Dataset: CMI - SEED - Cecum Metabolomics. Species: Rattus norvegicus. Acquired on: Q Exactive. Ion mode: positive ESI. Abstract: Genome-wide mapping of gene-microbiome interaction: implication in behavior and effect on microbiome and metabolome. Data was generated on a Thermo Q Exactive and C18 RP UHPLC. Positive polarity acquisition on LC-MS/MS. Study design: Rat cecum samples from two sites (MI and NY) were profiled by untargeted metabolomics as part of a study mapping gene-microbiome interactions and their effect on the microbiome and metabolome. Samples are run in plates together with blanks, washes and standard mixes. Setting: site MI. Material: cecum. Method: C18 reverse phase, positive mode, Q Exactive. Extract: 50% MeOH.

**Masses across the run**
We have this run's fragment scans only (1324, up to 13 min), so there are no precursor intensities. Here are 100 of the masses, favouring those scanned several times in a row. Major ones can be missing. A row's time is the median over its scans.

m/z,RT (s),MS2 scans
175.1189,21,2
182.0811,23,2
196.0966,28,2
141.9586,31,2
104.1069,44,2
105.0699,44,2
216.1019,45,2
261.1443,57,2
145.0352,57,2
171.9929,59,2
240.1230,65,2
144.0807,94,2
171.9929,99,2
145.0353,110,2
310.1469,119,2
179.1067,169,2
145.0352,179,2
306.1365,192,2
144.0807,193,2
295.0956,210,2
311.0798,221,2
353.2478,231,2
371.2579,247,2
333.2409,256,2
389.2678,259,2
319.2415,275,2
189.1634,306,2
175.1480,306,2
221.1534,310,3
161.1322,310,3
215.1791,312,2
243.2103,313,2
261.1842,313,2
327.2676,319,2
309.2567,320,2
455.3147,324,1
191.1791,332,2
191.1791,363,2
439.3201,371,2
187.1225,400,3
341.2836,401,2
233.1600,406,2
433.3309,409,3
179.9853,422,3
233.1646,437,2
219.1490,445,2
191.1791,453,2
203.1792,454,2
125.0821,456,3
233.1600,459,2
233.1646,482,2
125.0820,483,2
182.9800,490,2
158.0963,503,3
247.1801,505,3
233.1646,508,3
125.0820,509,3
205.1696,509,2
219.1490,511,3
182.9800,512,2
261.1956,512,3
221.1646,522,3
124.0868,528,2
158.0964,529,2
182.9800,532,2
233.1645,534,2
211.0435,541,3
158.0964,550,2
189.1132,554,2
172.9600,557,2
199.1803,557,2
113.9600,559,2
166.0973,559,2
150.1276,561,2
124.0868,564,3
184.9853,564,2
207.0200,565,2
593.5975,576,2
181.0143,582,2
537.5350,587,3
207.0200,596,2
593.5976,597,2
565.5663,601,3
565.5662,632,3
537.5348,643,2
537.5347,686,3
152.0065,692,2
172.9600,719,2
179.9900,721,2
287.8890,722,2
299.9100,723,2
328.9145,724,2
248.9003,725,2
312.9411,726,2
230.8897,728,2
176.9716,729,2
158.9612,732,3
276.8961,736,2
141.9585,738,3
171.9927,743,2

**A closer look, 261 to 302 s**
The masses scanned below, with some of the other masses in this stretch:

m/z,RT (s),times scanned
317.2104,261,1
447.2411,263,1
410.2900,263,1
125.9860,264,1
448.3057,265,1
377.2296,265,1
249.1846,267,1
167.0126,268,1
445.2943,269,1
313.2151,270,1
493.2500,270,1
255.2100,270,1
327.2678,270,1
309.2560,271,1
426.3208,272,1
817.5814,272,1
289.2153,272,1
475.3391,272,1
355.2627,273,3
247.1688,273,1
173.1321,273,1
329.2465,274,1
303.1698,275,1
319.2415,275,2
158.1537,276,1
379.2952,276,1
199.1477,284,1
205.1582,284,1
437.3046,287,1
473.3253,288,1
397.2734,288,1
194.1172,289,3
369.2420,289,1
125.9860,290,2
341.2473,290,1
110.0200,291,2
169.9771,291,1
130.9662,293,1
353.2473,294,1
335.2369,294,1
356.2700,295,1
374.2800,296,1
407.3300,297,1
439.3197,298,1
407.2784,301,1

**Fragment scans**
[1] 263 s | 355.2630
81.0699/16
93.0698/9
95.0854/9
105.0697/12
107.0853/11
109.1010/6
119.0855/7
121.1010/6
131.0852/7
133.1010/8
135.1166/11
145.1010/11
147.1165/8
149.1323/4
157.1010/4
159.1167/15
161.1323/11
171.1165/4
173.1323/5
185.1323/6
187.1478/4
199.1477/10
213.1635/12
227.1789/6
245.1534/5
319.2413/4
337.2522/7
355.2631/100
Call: Composition C24H35O2+; not identified further. Class: Steroids and steroid derivatives.

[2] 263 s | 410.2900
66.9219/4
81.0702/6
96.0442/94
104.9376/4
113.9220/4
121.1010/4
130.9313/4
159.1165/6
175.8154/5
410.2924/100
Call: Ranked ion formulas (unconfirmed): C23H40NO5+, score 0.71. If C23H40NO5+: assigned product ions: 159.1165 C12H15+, 121.1010 C9H13+, 96.0442 C5H6NO+, 81.0702 C6H9+.

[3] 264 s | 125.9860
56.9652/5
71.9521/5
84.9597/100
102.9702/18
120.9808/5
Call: Probably not a sample metabolite as such: calcium adduct ion, CaC3H4NO2+.

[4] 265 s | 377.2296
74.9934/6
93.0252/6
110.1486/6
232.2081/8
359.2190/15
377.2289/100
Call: Likely formula C20H34O5 ([M+Na]+, ion C20H34NaO5+).

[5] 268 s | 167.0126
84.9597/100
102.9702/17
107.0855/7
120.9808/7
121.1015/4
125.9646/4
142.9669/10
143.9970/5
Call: Likely inorganic or metal-containing ion.

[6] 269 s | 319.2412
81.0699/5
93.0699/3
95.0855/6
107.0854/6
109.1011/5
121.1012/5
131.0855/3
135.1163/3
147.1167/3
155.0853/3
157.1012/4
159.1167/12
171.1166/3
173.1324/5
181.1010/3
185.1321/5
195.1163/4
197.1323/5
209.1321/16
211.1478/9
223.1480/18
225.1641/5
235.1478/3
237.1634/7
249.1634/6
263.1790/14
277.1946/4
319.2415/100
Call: Ion formula probably C24H31+.

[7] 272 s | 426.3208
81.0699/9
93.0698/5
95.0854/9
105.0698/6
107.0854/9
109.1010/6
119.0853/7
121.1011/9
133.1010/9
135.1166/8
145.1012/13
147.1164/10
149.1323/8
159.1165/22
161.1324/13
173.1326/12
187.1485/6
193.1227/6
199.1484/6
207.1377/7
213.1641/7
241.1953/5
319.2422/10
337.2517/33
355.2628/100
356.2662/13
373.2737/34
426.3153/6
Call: [M+NH4]+ of C24H40O5, probably Muricholic acid, CC(CCC(=O)O)C1CCC2C3C(O)C(O)C4CC(O)CCC4(C)C3CCC12C. Class: Steroids and steroid derivatives.
Ranked candidates for C24H40O5 [M+NH4]+: Muricholic acid, CC(CCC(=O)O)C1CCC2C3C(O)C(O)C4CC(O)CCC4(C)C3CCC12C 0.73; CC(CCC(=O)O)C1CCC2C3C(O)CC4CC(O)CCC4(C)C3C(O)CC12C 0.05; none of these 0.22

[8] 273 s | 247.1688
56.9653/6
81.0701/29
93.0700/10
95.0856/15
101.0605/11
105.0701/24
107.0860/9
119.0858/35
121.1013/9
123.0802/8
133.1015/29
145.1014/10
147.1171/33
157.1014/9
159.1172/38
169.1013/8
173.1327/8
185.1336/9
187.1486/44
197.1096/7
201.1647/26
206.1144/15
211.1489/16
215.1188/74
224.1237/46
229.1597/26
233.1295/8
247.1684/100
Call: Composition C16H23O2+; not identified further.

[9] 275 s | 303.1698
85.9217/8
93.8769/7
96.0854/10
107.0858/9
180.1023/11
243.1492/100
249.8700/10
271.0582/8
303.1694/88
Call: Likely formula C17H22N2O3 ([M+H]+, ion C17H23N2O3+).
Ranked candidates for C17H22N2O3 [M+H]+: 13-O-Acetylbaptifoline, CC(=O)OC1CCN2CC3CC(Cn4c3cccc4=O)C2C1 0.16; none of these 0.84

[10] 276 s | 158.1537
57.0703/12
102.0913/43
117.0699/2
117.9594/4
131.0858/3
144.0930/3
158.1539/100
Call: Likely formula C9H19NO ([M+H]+, ion C9H20NO+). A better scan would help confirm this.

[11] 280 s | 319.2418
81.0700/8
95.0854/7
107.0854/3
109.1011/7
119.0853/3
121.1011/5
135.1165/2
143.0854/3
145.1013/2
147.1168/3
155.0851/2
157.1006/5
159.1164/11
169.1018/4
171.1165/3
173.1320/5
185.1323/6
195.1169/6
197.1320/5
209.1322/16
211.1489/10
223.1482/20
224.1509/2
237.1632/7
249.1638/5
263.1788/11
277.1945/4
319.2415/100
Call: Composition C24H31+; not identified further. Another ion of the same compound would help confirm this.

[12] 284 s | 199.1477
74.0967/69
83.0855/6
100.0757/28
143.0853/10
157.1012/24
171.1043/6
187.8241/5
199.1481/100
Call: Composition C15H19+; not identified further. A better scan would help confirm this.

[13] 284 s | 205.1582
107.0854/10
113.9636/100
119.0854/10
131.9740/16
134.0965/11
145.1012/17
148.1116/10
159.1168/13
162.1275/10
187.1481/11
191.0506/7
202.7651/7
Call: Assigned ions: 187.1481 C14H19+, 159.1168 C12H15+, 145.1012 C11H13+. Ion formula probably C14H21O+.

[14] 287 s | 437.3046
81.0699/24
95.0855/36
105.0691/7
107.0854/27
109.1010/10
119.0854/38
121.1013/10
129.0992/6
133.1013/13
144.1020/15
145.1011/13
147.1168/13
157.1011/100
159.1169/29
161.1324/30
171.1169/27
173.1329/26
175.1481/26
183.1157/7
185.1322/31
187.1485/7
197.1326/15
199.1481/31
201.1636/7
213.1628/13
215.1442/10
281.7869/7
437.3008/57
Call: By mass alone: 161.1324 C12H17+, 159.1169 C12H15+, 157.1011 C12H13+, 119.0854 C9H11+, 95.0855 C7H11+.

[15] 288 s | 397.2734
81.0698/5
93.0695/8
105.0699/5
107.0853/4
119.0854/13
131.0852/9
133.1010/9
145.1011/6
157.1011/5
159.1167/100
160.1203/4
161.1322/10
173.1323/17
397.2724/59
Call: Ion formula probably C26H37O3+.

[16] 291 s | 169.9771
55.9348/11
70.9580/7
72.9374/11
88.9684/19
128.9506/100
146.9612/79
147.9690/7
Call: Likely inorganic or metal-containing ion.

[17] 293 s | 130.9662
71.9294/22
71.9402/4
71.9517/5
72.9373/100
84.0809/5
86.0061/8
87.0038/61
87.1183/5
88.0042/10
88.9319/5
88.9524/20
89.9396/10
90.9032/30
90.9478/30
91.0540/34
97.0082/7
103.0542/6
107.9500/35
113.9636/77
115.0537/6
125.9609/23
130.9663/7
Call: Likely inorganic or metal-containing ion.

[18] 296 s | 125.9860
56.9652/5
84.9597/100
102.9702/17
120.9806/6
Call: Probably not a sample metabolite as such: calcium adduct ion, CaC3H4NO2+.

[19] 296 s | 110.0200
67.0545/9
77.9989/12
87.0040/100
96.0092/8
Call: Likely inorganic or metal-containing ion. A better scan would help confirm this.

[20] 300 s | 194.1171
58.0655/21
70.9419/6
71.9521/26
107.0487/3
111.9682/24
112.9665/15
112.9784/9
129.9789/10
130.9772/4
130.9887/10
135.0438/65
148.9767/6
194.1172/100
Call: Likely formula C11H16NO2 ([M]+, ion C11H16NO2+).

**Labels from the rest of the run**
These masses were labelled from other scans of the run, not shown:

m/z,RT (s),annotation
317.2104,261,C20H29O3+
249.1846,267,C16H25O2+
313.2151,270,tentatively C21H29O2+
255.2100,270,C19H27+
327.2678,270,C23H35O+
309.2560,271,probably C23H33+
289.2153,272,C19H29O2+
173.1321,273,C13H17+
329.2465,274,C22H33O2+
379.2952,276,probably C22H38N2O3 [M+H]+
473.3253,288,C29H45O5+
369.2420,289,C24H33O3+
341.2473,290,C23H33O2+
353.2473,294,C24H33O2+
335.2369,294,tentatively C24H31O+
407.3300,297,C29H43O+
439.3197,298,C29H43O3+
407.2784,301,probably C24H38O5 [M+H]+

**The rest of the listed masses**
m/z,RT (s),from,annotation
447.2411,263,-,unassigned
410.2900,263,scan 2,unassigned
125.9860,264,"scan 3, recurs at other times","probably a calcium adduct ion (perhaps background, or a peak's tail)"
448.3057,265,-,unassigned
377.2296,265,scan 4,probably C20H34O5 [M+Na]+
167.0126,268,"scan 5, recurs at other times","probably an inorganic or metal-containing ion (perhaps background, or a peak's tail)"
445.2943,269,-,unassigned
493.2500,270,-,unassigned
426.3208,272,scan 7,"likely Muricholic acid, C24H40O5 [M+NH4]+"
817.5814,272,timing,probably [2M+H]+ of the molecule that gives 426.3208 (likely Muricholic acid)
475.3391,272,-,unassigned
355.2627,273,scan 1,C24H35O2+
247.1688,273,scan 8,C16H23O2+
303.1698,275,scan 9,probably C17H22N2O3 [M+H]+
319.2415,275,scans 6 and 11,tentatively C24H31+
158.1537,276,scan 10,probably C9H19NO [M+H]+
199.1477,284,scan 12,probably C15H19+
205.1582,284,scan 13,tentatively C14H21O+
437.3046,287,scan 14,unassigned
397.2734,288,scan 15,tentatively C26H37O3+
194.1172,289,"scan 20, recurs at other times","probably C11H16NO2 [M]+ (perhaps background, or a peak's tail)"
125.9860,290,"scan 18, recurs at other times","probably a calcium adduct ion (perhaps background, or a peak's tail)"
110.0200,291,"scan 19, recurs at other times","probably an inorganic or metal-containing ion (perhaps background, or a peak's tail)"
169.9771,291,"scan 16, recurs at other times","probably an inorganic or metal-containing ion (perhaps background, or a peak's tail)"
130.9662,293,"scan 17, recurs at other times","probably an inorganic or metal-containing ion (perhaps background, or a peak's tail)"
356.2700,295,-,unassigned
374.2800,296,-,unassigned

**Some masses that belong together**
- At 272 s, 2 masses probably come from one molecule, likely Muricholic acid (C24H40O5): 426.3208 [M+NH4]+ and 817.5814 [2M+H]+.